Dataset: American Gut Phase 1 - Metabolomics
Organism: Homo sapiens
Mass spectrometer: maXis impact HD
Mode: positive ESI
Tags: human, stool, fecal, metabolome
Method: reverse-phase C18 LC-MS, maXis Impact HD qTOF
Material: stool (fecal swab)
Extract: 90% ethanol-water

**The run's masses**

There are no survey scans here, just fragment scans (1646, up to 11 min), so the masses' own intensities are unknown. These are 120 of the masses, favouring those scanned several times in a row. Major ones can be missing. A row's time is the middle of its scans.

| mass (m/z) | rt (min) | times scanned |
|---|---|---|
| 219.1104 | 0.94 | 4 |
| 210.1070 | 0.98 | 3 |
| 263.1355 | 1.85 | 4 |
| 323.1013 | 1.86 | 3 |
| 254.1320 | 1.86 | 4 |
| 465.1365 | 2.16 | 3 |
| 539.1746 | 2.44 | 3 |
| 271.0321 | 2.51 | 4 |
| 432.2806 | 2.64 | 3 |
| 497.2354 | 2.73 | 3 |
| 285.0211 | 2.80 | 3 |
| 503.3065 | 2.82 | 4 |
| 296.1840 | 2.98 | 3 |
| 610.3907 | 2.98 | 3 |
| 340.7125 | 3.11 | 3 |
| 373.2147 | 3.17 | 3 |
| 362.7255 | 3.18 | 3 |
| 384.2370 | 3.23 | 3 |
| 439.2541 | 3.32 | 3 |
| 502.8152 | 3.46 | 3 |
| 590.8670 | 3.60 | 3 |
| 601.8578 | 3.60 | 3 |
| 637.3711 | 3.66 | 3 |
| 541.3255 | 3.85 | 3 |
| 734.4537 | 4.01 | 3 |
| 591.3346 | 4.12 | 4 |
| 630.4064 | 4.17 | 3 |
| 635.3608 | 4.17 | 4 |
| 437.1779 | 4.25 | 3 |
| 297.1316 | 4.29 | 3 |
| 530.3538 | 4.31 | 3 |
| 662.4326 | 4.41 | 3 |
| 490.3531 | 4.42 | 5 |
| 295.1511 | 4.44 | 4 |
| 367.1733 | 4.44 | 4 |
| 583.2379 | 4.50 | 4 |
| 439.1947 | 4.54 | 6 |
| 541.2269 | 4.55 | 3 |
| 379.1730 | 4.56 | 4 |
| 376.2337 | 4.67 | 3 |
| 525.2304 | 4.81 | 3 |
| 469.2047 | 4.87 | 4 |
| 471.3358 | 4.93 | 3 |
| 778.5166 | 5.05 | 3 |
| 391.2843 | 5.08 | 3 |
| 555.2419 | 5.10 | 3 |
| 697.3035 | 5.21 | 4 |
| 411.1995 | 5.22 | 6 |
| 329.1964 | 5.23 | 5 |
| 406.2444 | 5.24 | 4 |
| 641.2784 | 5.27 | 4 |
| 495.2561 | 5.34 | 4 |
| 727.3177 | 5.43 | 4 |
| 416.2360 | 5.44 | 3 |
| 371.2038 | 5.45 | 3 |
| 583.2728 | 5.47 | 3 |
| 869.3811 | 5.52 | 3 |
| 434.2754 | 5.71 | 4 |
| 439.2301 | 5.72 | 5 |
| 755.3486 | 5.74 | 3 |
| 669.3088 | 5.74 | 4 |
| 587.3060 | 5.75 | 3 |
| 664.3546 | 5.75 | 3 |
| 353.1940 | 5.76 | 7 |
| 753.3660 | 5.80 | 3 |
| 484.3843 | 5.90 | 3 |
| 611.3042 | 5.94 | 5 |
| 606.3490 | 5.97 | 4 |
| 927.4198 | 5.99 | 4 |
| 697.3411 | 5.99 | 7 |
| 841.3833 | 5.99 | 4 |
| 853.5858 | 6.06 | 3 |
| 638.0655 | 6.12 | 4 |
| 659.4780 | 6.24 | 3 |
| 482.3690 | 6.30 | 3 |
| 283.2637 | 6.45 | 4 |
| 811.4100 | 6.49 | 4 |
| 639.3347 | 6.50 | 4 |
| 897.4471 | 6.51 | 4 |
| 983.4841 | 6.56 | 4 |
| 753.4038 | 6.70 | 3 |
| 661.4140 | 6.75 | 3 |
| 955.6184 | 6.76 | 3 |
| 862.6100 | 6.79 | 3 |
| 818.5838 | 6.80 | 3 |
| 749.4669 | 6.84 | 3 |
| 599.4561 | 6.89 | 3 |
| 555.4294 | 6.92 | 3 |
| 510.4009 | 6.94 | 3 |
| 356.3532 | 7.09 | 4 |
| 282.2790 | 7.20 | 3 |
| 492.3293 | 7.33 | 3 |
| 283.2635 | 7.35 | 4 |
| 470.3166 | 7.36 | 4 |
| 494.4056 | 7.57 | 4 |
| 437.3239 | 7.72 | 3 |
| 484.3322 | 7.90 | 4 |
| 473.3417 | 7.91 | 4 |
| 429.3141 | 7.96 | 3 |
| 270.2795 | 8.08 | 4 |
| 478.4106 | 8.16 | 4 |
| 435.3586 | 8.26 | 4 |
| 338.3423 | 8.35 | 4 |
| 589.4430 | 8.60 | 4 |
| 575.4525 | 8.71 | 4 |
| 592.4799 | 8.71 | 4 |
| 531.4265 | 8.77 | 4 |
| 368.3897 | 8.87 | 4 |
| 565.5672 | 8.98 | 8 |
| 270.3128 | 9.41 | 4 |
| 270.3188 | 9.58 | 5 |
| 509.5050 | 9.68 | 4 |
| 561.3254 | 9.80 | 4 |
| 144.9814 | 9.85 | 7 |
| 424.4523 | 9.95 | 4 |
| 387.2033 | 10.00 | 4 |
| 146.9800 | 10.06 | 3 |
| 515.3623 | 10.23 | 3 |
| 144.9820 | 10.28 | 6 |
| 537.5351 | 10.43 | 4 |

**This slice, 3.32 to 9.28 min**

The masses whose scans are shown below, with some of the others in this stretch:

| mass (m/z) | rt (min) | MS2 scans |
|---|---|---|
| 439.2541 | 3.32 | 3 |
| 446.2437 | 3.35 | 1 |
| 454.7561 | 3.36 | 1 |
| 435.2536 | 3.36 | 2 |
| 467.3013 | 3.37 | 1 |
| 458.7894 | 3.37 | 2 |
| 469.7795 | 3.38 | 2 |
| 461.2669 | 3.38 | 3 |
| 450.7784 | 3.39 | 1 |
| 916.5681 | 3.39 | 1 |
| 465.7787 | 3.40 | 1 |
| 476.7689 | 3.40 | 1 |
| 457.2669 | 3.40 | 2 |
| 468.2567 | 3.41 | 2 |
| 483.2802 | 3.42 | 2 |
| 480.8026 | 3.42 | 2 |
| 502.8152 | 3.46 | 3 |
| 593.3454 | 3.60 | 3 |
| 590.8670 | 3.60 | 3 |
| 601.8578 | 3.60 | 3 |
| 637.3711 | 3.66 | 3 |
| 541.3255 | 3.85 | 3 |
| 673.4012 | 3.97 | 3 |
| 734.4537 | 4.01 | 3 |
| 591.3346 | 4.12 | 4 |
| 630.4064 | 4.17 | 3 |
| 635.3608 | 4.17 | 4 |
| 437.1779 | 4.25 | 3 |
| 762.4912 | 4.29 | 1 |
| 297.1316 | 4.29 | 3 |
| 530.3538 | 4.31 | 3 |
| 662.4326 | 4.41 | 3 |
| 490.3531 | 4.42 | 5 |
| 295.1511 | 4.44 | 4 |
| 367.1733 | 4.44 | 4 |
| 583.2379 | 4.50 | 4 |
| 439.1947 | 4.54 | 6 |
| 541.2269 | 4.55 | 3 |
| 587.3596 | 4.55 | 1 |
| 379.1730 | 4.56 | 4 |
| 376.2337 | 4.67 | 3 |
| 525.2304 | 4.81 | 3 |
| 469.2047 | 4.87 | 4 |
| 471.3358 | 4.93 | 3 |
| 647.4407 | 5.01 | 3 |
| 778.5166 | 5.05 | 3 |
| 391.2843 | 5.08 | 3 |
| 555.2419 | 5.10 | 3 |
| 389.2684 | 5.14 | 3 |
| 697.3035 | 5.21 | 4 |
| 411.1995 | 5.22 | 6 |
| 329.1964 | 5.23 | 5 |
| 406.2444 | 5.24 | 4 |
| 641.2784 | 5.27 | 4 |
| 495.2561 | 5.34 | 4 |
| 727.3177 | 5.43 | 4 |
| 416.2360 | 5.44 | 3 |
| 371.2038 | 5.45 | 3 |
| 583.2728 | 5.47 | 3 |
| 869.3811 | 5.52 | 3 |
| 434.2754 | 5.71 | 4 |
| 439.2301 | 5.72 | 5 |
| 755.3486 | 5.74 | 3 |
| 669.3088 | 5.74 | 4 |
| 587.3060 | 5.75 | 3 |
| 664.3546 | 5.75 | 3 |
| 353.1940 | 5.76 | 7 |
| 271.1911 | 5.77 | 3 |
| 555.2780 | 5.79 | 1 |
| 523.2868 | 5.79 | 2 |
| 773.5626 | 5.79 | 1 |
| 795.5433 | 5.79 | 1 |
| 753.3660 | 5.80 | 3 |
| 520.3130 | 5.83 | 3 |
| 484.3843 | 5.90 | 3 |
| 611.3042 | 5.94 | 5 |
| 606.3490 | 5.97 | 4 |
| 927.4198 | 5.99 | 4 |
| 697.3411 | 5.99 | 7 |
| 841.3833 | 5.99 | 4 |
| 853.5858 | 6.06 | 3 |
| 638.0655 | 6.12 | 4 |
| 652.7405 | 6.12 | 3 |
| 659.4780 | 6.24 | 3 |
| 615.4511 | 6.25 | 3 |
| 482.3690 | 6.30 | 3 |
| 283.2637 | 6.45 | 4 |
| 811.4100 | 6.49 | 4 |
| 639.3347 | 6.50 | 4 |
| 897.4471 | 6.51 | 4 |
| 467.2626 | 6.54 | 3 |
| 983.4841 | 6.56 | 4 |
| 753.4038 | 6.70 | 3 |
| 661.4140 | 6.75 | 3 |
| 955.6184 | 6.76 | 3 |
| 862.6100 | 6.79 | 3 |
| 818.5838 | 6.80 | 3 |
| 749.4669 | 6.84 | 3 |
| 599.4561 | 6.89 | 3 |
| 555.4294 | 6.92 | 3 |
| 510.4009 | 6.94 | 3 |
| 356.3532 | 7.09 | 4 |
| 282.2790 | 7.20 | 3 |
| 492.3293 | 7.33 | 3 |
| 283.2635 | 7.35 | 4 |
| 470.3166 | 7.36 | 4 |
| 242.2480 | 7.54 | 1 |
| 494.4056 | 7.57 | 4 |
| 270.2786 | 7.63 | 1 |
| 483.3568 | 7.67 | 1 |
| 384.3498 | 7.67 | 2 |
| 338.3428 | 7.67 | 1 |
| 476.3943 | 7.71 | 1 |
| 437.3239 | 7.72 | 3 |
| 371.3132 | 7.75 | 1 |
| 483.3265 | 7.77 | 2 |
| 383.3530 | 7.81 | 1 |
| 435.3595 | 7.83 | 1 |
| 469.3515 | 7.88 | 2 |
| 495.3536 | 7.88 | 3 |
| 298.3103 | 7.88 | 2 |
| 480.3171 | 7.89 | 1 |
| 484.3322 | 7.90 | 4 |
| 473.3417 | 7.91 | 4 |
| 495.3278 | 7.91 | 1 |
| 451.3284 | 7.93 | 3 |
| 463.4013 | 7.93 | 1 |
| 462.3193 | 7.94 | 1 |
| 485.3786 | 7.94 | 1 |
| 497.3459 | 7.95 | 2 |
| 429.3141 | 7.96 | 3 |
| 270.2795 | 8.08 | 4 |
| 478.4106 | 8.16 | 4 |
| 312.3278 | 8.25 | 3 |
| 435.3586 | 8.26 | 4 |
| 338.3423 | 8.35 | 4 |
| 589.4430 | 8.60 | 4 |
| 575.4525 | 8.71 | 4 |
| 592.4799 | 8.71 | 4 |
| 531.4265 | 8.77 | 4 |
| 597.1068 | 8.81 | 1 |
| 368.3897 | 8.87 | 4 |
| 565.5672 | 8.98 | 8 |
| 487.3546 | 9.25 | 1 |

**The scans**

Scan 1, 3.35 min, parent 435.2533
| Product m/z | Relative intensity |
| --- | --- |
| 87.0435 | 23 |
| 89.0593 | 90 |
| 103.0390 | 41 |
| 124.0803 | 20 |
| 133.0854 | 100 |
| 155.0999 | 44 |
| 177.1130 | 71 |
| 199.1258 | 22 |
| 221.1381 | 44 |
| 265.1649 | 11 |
Fragments with one fitting formula: 103.0390 C4H7O3+, 89.0593 C4H9O2+, 87.0435 C4H7O2+. Commonly read as 89.0593 (polyethylene glycol unit), though other structures fit.

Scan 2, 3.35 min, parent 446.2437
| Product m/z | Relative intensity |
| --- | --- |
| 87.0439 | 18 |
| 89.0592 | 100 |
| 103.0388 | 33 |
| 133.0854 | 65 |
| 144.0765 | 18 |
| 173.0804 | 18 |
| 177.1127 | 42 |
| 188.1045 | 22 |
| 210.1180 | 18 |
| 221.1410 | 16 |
Probably not a sample metabolite as such: magnesium adduct ion, MgC14H38N4O10+. (p = 0.69)

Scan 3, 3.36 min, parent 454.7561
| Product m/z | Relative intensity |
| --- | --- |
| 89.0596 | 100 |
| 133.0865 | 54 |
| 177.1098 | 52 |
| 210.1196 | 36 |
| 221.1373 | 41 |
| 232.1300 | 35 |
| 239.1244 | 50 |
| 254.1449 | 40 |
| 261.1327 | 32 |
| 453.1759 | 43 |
Fragments with one fitting formula: 89.0596 C4H9O2+. Commonly read as 89.0596 (polyethylene glycol unit), though other structures fit.

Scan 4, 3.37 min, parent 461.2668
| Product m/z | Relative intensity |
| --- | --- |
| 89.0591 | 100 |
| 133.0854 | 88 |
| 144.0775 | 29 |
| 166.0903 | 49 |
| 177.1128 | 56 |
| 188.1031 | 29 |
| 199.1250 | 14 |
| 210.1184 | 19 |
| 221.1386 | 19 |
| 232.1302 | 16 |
Fragments with one fitting formula: 89.0591 C4H9O2+. Commonly read as 89.0591 (polyethylene glycol unit), though other structures fit. Candidate ion formulas, none certain: C22H41N2O6S+, score 0.11.

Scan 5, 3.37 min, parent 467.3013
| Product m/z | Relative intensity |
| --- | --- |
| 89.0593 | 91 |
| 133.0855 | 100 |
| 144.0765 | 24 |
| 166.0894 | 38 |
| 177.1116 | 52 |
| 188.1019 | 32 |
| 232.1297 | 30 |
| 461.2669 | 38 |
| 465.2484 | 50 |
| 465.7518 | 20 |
Tentative composition C26H43O7+. This scan alone may not settle the call.

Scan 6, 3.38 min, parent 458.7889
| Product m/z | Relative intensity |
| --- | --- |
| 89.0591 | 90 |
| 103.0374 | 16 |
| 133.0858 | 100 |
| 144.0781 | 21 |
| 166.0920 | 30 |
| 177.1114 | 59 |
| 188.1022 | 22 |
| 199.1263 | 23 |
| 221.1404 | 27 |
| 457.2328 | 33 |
Fragments with one fitting formula: 89.0591 C4H9O2+. Commonly read as 89.0591 (polyethylene glycol unit), though other structures fit.

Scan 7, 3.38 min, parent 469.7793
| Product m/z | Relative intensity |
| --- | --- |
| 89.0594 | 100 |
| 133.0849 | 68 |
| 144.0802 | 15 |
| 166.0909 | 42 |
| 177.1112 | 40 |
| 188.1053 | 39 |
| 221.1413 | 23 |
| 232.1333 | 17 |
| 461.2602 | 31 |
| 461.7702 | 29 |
Fragments with one fitting formula: 144.0802 C10H10N+, 89.0594 C4H9O2+. Commonly read as 89.0594 (polyethylene glycol unit), though other structures fit.

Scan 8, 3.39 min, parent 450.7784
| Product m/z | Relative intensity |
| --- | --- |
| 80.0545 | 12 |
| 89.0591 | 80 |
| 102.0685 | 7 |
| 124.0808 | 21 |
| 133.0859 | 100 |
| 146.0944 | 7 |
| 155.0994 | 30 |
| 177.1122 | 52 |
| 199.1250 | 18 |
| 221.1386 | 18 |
Fragments with one fitting formula: 89.0591 C4H9O2+. Commonly read as 89.0591 (polyethylene glycol unit), though other structures fit.

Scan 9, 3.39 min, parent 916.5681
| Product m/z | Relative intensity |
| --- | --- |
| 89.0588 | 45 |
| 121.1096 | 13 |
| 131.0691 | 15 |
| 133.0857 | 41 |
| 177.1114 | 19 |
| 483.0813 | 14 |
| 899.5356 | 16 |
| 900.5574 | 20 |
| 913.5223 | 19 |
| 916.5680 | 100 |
[M+NH4]+ of C40H82O21, probably OCCOCCOCCOCCOCCOCCOCCOCCOCCOCCOCCOCCOCCOCCOCCOCCOCCOCCOCCOCCO.

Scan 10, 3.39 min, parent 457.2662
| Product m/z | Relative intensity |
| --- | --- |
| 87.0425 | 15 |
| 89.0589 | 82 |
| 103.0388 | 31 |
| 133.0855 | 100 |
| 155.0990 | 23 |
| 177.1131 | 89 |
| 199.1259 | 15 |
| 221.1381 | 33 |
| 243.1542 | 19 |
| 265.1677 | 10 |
Ion formula C20H41O11+; adduct and structure open. This scan alone may not settle the call. (p = 0.92)

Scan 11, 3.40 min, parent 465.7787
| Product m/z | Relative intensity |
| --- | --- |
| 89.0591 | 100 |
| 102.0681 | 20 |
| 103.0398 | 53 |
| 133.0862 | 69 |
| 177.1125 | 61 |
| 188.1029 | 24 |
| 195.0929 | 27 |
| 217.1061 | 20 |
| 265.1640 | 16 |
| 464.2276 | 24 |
Fragments with one fitting formula: 103.0398 C4H7O3+, 89.0591 C4H9O2+. Commonly read as 89.0591 (polyethylene glycol unit), though other structures fit.

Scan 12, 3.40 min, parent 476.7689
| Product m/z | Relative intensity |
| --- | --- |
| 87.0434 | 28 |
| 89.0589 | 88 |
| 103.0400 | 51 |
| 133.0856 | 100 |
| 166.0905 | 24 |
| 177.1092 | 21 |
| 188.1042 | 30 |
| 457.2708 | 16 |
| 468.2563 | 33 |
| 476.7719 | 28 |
Fragments with one fitting formula: 89.0589 C4H9O2+, 87.0434 C4H7O2+. Commonly read as 89.0589 (polyethylene glycol unit), though other structures fit.

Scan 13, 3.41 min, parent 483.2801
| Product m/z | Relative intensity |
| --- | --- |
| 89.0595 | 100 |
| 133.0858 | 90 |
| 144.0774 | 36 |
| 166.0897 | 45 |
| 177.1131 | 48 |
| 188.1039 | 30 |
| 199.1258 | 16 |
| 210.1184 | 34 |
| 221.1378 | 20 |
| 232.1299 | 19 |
Fragments with one fitting formula: 89.0595 C4H9O2+. Commonly read as 89.0595 (polyethylene glycol unit), though other structures fit.

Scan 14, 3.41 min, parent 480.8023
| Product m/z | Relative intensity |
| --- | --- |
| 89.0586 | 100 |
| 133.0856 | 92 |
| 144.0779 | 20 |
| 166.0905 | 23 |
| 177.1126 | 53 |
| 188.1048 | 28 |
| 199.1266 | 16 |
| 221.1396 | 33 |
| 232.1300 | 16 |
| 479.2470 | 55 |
Fragments with one fitting formula: 89.0586 C4H9O2+. Commonly read as 89.0586 (polyethylene glycol unit), though other structures fit.

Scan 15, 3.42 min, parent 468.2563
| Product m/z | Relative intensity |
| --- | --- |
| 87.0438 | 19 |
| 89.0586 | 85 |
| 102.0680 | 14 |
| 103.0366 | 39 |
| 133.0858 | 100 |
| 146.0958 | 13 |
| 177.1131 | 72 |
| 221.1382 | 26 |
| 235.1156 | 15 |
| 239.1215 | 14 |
Fragments with one fitting formula: 146.0958 C10H12N+, 89.0586 C4H9O2+, 87.0438 C4H7O2+. Commonly read as 89.0586 (polyethylene glycol unit), though other structures fit.

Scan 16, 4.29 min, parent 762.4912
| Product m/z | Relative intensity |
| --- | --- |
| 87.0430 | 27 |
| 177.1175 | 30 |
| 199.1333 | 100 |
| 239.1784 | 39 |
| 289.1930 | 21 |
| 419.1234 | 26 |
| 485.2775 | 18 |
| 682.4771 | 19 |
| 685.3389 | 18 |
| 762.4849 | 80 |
Fragments with one fitting formula: 87.0430 C4H7O2+.

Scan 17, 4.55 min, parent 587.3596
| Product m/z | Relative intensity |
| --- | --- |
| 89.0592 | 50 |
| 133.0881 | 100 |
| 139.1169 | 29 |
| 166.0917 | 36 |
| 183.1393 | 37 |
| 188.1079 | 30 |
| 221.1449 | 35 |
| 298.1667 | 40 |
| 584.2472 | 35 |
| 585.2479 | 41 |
Fragments with one fitting formula: 89.0592 C4H9O2+. Commonly read as 89.0592 (polyethylene glycol unit), though other structures fit.

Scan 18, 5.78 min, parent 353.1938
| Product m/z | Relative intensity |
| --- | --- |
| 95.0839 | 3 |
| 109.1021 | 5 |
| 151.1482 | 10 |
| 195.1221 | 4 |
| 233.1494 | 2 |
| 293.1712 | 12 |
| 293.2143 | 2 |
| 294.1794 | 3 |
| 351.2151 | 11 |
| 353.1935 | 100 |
Mass differences fit C2H4O2 to 293.1712. Tentative composition C17H30NaO6+.

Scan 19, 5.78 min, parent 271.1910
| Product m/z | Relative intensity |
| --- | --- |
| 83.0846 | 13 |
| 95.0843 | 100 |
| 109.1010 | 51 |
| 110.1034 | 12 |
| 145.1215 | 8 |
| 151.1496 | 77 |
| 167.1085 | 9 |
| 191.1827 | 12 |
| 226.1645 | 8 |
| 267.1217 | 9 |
Ion formula C15H27O4+; adduct and structure open. This scan alone may not settle the call.

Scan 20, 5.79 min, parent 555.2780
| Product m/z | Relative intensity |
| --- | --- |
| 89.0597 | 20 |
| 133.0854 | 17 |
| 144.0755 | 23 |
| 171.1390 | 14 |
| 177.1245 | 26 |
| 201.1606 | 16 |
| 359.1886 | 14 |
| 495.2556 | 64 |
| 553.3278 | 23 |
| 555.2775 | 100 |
Mass differences fit C2H4O2 to 495.2556. Tentative composition C26H44NaO11+.

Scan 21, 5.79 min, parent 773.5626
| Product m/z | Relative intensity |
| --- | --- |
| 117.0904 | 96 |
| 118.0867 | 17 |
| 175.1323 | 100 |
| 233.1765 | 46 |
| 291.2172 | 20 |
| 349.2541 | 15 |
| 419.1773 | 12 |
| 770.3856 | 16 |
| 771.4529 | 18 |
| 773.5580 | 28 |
[M+H]+ of C39H80O14; best candidate, uncertain: CC(O)COC(C)COC(C)COC(C)COC(C)COC(C)COC(C)COC(C)COC(C)COC(C)COC(C)COC(C)COC(C)CO. This scan alone may not settle the call. (p = 0.66).
Candidates for C39H80O14 [M+H]+, with the chance of each: CC(O)COC(C)COC(C)COC(C)COC(C)COC(C)COC(C)COC(C)COC(C)COC(C)COC(C)COC(C)COC(C)CO: 0.66 | not listed: 0.34

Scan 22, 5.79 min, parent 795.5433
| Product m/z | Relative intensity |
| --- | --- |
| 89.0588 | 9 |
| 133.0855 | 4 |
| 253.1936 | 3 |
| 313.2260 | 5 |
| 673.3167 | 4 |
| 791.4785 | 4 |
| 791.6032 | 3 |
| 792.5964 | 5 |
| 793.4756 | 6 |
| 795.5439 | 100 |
Elutes with scan 21, and together they fit one molecule, C39H80O14, as [M+H]+ there and [M+Na]+ here. So this ion is probably C39H80NaO14+.

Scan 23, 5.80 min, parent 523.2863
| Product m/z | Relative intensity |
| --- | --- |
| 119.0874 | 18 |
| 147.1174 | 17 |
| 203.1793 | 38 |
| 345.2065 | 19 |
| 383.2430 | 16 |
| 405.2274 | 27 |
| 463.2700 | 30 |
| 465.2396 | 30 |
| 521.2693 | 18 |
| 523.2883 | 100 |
Likely formula C26H44O9 ([M+Na]+, ion C26H44NaO9+). (p = 0.81)

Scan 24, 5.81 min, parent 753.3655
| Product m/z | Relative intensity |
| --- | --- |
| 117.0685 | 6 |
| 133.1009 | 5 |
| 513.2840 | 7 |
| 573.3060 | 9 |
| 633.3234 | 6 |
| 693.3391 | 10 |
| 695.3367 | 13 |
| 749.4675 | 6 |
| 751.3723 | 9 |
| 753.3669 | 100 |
Tentative composition C36H58NaO15+. This scan alone may not settle the call.

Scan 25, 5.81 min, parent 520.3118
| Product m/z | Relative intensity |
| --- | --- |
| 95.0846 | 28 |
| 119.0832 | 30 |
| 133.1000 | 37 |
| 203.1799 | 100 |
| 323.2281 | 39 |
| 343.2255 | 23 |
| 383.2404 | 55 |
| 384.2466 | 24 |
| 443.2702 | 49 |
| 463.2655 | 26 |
Ion formula C25H46NO10+; adduct and structure open. This scan alone may not settle the call. (p = 0.94)

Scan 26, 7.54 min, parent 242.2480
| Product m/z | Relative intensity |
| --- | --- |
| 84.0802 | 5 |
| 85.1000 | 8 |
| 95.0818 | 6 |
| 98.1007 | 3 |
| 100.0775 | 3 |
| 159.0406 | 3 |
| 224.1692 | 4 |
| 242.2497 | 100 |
Ion formula C15H32NO+; adduct and structure open. This scan alone may not settle the call.

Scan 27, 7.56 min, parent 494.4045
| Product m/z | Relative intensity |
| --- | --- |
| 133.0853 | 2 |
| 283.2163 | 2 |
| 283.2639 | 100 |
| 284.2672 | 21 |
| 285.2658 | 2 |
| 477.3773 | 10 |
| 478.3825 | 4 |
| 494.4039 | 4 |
Mass differences fit NH3 to 477.3773. Ion formula C26H56NO7+; adduct and structure open. Much of the strong signal is not assigned to this ion.

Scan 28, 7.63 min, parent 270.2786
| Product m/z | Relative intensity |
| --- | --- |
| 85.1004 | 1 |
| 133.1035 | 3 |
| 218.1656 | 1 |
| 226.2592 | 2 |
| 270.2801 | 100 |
Tentative composition C17H36NO+.

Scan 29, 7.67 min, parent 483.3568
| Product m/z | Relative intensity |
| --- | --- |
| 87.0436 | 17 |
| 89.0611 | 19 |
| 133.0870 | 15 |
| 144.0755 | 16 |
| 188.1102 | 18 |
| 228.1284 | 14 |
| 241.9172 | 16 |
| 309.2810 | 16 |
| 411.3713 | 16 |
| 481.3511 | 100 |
Fragments with one fitting formula: 87.0436 C4H7O2+.

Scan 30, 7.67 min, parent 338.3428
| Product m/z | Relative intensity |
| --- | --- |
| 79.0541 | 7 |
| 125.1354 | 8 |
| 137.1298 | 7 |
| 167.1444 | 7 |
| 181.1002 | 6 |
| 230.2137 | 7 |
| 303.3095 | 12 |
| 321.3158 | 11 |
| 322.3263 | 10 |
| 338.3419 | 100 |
Mass differences fit NH3 to 321.3158. Tentative composition C22H44NO+. This scan alone may not settle the call.

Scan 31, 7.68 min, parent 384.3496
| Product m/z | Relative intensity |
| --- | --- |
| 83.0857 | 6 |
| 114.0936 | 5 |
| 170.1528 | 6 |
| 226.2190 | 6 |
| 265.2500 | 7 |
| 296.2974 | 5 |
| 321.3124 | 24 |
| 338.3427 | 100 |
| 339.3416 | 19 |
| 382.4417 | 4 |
Mass differences fit CH2O2 to 338.3427. Likely formula C23H45NO3 ([M+H]+, ion C23H46NO3+). This scan alone may not settle the call. (p = 0.70)

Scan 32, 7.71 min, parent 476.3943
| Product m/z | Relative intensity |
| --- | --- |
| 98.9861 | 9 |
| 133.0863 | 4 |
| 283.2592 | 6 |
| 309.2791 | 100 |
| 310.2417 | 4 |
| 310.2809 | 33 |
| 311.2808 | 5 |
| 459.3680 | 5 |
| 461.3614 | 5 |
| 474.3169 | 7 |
Ion formula C26H54NO6+; adduct and structure open. Much of the strong signal is not assigned to this ion.

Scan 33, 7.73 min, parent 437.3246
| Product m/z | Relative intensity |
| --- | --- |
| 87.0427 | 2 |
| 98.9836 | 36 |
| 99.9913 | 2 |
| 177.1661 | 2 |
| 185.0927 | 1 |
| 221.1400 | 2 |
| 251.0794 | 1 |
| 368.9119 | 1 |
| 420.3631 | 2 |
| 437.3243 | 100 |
Tentative composition C24H46NaO5+. Another ion of the same compound would help confirm this. (p = 0.64)

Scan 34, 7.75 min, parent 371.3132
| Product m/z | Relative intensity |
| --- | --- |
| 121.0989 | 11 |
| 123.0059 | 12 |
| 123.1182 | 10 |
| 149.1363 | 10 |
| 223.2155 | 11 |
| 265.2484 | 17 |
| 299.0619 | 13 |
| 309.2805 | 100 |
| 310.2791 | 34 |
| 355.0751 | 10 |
Ion formula C22H43O4+; adduct and structure open. This scan alone may not settle the call.

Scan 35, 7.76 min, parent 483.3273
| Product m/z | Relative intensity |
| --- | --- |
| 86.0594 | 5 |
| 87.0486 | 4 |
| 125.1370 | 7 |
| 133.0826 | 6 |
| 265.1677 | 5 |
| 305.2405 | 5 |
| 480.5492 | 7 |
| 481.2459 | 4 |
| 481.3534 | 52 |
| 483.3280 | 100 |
Fragments with one fitting formula: 86.0594 C4H8NO+.

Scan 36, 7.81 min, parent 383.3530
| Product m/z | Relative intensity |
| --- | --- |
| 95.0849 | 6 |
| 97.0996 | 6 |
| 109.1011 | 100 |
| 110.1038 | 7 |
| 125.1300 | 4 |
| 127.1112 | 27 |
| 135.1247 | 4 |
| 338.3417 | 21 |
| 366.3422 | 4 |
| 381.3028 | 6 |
Likely formula C24H46O3 ([M+H]+, ion C24H47O3+). (p = 0.87)

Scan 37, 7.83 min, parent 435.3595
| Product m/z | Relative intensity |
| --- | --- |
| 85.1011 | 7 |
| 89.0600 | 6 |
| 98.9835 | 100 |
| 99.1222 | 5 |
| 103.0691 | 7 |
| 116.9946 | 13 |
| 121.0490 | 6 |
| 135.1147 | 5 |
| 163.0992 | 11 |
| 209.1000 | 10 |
[M+H]+ of C24H51O4P; best candidate, uncertain: Tris(2-ethylhexyl)phosphate, CCCCC(CC)COP(=O)(OCC(CC)CCCC)OCC(CC)CCCC. (p = 0.62). Class: Organic phosphoric acids and derivatives. This scan alone may not settle the call.
Candidates for C24H51O4P [M+H]+, with the chance of each: Tris(2-ethylhexyl)phosphate, CCCCC(CC)COP(=O)(OCC(CC)CCCC)OCC(CC)CCCC: 0.62 | dodecyl dihexyl phosphate, CCCCCCCCCCCCOP(=O)(OCCCCCC)OCCCCCC: 0.07 | trioctyl phosphate, CCCCCCCCOP(=O)(OCCCCCCCC)OCCCCCCCC: 0.05 | didodecyl hydrogen phosphate, CCCCCCCCCCCCOP(=O)(O)OCCCCCCCCCCCC: 0.03 | not listed: 0.23

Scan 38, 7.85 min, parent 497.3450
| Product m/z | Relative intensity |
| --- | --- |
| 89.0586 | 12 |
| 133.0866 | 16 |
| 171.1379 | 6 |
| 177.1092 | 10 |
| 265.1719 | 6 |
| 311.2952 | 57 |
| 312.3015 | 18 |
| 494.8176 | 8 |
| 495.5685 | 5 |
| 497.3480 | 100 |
Fragments with one fitting formula: 171.1379 C10H19O2+, 89.0586 C4H9O2+. Commonly read as 89.0586 (polyethylene glycol unit), though other structures fit.

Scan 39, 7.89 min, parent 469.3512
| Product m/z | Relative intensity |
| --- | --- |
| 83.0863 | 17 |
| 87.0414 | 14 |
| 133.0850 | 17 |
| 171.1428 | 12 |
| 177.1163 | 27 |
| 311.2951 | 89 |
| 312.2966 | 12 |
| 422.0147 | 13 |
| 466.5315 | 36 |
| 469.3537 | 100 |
Tentative composition C27H49O6+. This scan alone may not settle the call.

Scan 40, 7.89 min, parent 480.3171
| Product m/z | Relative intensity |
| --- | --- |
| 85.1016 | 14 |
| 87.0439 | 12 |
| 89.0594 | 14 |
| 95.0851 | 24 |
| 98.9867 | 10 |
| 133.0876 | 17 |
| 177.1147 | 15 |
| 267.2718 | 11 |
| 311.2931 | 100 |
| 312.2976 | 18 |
Fragments with one fitting formula: 95.0851 C7H11+, 89.0594 C4H9O2+, 87.0439 C4H7O2+, 85.1016 C6H13+.

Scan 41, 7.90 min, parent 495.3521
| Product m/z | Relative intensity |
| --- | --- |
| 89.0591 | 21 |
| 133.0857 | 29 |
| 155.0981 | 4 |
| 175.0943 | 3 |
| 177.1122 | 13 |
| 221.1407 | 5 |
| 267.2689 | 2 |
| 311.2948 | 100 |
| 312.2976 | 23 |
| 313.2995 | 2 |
Tentative composition C24H52N2O6P+. This scan alone may not settle the call. (p = 0.70)

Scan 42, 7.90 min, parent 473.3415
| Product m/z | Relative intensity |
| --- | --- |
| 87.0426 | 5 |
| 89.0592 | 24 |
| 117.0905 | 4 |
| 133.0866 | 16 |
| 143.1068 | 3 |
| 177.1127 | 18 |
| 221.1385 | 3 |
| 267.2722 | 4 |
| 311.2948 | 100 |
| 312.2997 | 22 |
[M+Na]+ of C31H46O2; probably Phylloquinone, CC(=CCC1=C(C)C(=O)c2ccccc2C1=O)CCCC(C)CCCC(C)CCCC(C)C or a near isomer. This scan alone may not settle the call. (p = 0.73).
Candidates for C31H46O2 [M+Na]+, with the chance of each: Phylloquinone, CC(=CCC1=C(C)C(=O)c2ccccc2C1=O)CCCC(C)CCCC(C)CCCC(C)C: 0.41 | not listed: 0.59

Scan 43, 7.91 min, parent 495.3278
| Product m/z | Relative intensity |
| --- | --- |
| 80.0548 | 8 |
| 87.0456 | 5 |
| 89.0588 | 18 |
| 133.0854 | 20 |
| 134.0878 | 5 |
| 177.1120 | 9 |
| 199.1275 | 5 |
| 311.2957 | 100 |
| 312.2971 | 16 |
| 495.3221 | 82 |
Fragments with one fitting formula: 89.0588 C4H9O2+. Commonly read as 89.0588 (polyethylene glycol unit), though other structures fit. Candidate ion formulas, none certain: C23H47N2O9+, score 0.11.

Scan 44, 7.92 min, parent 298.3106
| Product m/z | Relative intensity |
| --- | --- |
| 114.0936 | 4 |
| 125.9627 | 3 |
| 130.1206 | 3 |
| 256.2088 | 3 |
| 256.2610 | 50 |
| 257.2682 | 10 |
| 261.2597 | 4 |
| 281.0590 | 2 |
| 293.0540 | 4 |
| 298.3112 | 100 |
Ion formula C19H40NO+; adduct and structure open.

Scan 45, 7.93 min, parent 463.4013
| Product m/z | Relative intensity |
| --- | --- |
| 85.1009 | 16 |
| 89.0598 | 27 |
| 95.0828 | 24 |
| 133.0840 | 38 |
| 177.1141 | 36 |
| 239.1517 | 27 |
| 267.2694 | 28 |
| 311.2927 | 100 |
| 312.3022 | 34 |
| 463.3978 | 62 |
Ion formula C26H55O6+; adduct and structure open. This scan alone may not settle the call. Much of the strong signal is not assigned to this ion.

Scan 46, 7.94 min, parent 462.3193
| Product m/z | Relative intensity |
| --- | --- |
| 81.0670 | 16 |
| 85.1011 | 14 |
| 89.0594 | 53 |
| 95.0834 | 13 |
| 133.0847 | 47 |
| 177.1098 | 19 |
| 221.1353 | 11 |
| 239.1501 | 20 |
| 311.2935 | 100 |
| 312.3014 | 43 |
Tentative composition C27H44NO5+. This scan alone may not settle the call. (p = 0.81)

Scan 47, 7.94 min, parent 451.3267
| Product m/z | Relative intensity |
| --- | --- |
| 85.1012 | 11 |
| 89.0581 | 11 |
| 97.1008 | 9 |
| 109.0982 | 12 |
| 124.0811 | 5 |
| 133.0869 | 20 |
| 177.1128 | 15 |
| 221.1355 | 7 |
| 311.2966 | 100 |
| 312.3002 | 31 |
Fragments with one fitting formula: 97.1008 C7H13+, 85.1012 C6H13+.

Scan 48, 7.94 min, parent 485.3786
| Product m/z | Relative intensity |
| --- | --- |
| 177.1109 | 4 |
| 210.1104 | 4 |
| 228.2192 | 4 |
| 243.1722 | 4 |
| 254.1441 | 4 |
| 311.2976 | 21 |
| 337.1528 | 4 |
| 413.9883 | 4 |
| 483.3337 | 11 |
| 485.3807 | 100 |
Tentative composition C26H54NaO6+. Another ion of the same compound would help confirm this.

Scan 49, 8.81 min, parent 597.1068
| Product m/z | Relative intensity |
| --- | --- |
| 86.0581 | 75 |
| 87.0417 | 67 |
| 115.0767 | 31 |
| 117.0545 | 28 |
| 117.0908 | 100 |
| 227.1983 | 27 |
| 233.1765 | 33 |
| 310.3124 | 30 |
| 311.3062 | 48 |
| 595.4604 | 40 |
Fragments with one fitting formula: 117.0545 C5H9O3+.

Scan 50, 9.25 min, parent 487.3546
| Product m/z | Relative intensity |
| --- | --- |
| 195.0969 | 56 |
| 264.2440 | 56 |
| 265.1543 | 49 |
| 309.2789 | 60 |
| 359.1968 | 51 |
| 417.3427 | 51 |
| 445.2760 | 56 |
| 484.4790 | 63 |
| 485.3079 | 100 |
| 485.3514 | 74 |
Tentative composition C26H51N2O4S+. This scan alone may not settle the call.

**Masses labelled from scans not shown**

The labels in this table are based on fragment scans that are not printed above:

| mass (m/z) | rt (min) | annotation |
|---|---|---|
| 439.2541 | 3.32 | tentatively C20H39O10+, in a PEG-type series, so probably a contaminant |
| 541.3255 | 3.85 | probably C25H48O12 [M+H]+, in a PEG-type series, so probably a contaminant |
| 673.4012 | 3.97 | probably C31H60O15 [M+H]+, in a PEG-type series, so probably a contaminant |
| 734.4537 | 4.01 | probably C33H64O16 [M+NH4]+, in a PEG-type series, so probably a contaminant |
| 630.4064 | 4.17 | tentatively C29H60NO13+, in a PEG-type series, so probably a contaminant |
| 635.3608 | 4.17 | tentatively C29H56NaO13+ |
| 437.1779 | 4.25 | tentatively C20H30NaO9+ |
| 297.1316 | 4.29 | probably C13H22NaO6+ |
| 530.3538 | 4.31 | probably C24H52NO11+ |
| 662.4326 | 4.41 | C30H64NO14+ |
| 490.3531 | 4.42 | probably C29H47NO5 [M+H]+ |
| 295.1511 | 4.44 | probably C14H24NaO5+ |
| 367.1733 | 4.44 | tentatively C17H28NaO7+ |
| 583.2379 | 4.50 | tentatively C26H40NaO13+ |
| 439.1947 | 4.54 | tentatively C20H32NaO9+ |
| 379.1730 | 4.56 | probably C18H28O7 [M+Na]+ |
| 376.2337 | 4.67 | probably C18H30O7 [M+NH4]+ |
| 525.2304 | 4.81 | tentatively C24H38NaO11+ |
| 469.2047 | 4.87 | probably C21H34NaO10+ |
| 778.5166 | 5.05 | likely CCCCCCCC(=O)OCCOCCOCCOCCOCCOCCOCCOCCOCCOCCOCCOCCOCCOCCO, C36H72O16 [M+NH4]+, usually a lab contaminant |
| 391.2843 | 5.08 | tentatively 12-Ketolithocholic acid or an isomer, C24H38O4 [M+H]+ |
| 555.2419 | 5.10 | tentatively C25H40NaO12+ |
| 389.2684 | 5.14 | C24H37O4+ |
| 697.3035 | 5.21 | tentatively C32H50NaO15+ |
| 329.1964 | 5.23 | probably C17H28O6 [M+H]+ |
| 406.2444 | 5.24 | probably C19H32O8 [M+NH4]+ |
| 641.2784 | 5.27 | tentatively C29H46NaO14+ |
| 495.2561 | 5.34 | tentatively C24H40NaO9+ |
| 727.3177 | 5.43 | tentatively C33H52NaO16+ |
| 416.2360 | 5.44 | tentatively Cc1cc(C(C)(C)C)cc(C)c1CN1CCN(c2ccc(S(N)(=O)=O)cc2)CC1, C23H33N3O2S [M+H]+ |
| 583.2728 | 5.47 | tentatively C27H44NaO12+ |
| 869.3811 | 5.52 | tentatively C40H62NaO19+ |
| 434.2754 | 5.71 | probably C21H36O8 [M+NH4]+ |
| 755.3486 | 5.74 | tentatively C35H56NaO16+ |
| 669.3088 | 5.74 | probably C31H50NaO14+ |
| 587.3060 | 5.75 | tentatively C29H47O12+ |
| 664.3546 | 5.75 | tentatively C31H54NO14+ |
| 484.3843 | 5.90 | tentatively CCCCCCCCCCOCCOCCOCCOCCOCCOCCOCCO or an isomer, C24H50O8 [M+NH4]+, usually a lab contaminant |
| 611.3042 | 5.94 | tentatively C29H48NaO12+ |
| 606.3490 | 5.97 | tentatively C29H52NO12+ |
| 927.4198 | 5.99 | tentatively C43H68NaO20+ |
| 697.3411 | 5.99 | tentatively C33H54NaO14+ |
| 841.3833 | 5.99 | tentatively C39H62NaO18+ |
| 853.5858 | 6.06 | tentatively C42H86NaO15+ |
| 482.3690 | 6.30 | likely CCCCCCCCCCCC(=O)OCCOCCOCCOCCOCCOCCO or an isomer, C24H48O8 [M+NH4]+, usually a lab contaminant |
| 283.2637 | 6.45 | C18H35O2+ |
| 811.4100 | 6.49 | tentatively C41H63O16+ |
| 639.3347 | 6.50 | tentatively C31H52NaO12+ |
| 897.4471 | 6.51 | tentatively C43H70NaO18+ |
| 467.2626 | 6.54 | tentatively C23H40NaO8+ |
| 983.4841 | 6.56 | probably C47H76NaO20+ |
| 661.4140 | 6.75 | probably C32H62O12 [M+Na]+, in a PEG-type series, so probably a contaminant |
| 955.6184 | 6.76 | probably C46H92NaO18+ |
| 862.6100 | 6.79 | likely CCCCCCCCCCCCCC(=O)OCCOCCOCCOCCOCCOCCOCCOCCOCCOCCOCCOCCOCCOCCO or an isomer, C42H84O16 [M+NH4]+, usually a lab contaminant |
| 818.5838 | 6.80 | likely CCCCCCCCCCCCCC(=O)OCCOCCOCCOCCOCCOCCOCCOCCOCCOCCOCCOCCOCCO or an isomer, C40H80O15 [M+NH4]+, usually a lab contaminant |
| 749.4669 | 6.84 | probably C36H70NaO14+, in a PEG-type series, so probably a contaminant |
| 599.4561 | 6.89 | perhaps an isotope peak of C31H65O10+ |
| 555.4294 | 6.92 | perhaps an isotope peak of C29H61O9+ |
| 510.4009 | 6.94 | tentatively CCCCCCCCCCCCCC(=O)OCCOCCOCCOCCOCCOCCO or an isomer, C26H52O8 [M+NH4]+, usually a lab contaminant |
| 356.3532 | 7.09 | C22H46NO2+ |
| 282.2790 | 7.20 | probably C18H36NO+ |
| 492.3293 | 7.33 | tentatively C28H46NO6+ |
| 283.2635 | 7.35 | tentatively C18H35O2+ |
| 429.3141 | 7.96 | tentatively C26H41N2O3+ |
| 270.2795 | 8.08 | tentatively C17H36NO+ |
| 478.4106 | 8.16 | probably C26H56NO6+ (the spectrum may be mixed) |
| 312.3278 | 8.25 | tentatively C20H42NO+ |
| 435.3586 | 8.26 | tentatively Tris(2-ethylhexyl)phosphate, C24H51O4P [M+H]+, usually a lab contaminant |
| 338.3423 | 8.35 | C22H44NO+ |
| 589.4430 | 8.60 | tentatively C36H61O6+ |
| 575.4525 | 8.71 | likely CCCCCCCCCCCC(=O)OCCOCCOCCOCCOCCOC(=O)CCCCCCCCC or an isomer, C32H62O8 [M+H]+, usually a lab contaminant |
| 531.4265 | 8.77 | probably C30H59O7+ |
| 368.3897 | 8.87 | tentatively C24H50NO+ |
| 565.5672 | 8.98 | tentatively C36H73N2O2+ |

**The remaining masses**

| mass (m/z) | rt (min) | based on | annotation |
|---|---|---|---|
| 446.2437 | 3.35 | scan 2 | probably a magnesium adduct ion, in a PEG-type series, so probably a contaminant |
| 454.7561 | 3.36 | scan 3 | unknown |
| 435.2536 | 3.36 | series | probably a PEG-type polymer or detergent, one of a series 44.026 Da apart in neutral mass |
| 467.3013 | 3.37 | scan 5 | tentatively C26H43O7+ |
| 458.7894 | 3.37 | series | probably a PEG-type polymer or detergent, one of a series 44.026 Da apart in neutral mass |
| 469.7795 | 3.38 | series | probably a PEG-type polymer or detergent, one of a series 44.026 Da apart in neutral mass |
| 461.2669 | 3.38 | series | probably a PEG-type polymer or detergent, one of a series 44.026 Da apart in neutral mass |
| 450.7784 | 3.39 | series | probably a PEG-type polymer or detergent, one of a series 44.026 Da apart in neutral mass |
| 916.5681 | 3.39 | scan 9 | likely OCCOCCOCCOCCOCCOCCOCCOCCOCCOCCOCCOCCOCCOCCOCCOCCOCCOCCOCCOCCO, C40H82O21 [M+NH4]+, usually a lab contaminant |
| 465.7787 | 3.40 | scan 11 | unknown |
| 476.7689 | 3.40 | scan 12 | unknown |
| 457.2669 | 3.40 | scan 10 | probably C20H41O11+, in a PEG-type series, so probably a contaminant |
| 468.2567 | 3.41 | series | probably a PEG-type polymer or detergent, one of a series 44.026 Da apart in neutral mass |
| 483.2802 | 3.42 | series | probably a PEG-type polymer or detergent, one of a series 44.026 Da apart in neutral mass |
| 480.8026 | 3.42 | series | probably a PEG-type polymer or detergent, one of a series 44.026 Da apart in neutral mass |
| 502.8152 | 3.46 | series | probably a PEG-type polymer or detergent, one of a series 44.026 Da apart in neutral mass |
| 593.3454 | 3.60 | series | probably a PEG-type polymer or detergent, one of a series 44.026 Da apart in neutral mass |
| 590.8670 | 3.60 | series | probably a PEG-type polymer or detergent, one of a series 44.026 Da apart in neutral mass |
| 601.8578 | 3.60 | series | probably a PEG-type polymer or detergent, one of a series 44.026 Da apart in neutral mass |
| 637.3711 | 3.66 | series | probably a PEG-type polymer or detergent, one of a series 44.026 Da apart in neutral mass |
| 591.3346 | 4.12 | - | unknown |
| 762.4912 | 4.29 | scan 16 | unknown |
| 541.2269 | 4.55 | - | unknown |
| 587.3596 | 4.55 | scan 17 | unknown |
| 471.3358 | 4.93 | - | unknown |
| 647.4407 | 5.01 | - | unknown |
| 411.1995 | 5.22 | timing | probably [M+Na]+ of the molecule that gives 406.2444 (C19H32O8) |
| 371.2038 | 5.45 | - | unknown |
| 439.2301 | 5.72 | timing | probably [M+Na]+ of the molecule that gives 434.2754 (C21H36O8) |
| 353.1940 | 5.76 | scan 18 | tentatively C17H30NaO6+ |
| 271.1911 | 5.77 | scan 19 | probably C15H27O4+ |
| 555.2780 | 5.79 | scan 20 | tentatively C26H44NaO11+ |
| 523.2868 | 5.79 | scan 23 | probably C26H44O9 [M+Na]+ |
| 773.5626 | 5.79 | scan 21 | tentatively CC(O)COC(C)COC(C)COC(C)COC(C)COC(C)COC(C)COC(C)COC(C)COC(C)COC(C)COC(C)COC(C)CO, C39H80O14 [M+H]+, usually a lab contaminant |
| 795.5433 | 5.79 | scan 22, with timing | probably [M+Na]+ of the molecule that gives 773.5626 (C39H80O14), usually a lab contaminant |
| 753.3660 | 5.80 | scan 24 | tentatively C36H58NaO15+ |
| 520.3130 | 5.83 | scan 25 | probably C25H46NO10+ |
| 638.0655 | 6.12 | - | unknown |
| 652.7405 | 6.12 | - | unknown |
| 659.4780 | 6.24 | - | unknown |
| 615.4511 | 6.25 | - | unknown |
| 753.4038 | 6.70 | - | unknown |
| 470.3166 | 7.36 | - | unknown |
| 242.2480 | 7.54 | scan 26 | probably C15H32NO+ |
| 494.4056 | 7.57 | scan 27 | probably C26H56NO7+ (the spectrum may be mixed) |
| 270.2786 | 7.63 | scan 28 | tentatively C17H36NO+ |
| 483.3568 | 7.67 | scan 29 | unknown |
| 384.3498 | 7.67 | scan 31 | probably C23H45NO3 [M+H]+ |
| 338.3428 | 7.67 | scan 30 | tentatively C22H44NO+ |
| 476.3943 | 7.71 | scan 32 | probably C26H54NO6+ (the spectrum may be mixed) |
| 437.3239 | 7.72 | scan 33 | tentatively C24H46NaO5+ |
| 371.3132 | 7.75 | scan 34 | probably C22H43O4+ |
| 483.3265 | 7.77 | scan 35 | unknown |
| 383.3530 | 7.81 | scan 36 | probably C24H46O3 [M+H]+ |
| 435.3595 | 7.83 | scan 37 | tentatively Tris(2-ethylhexyl)phosphate, C24H51O4P [M+H]+, usually a lab contaminant |
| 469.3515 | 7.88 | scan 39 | tentatively C27H49O6+ |
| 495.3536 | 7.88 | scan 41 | tentatively C24H52N2O6P+ |
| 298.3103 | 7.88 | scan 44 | probably C19H40NO+ |
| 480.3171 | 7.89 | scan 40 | unknown |
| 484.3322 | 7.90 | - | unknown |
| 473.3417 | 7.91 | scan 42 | likely Phylloquinone or an isomer, C31H46O2 [M+Na]+, though it lies in a PEG-type series |
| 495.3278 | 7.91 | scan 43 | unknown |
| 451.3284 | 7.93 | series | probably a PEG-type polymer or detergent, one of a series 44.026 Da apart in neutral mass |
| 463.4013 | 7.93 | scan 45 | probably C26H55O6+ (the spectrum may be mixed) |
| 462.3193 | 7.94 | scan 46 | tentatively C27H44NO5+ |
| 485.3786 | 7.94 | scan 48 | tentatively C26H54NaO6+ |
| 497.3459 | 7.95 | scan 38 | unknown |
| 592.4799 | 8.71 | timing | probably [M+NH4]+ of the molecule that gives 575.4525 (C32H62O8), usually a lab contaminant |
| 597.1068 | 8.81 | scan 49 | unknown |
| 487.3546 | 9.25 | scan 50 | tentatively C26H51N2O4S+ |

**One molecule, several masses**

- At 5.24 min, 2 masses probably come from one molecule, C19H32O8: 406.2444 [M+NH4]+ and 411.1995 [M+Na]+.
- At 5.71 min, 2 masses probably come from one molecule, C21H36O8: 434.2754 [M+NH4]+ and 439.2301 [M+Na]+.
- At 5.79 min, 2 masses probably come from one molecule, tentatively CC(O)COC(C)COC(C)COC(C)COC(C)COC(C)COC(C)COC(C)COC(C)COC(C)COC(C)COC(C)COC(C)CO (C39H80O14), usually a lab contaminant: 773.5626 [M+H]+ and 795.5433 [M+Na]+.
- At 8.71 min, 2 masses probably come from one molecule, likely CCCCCCCCCCCC(=O)OCCOCCOCCOCCOCCOC(=O)CCCCCCCCC or an isomer (C32H62O8), usually a lab contaminant: 575.4525 [M+H]+ and 592.4799 [M+NH4]+.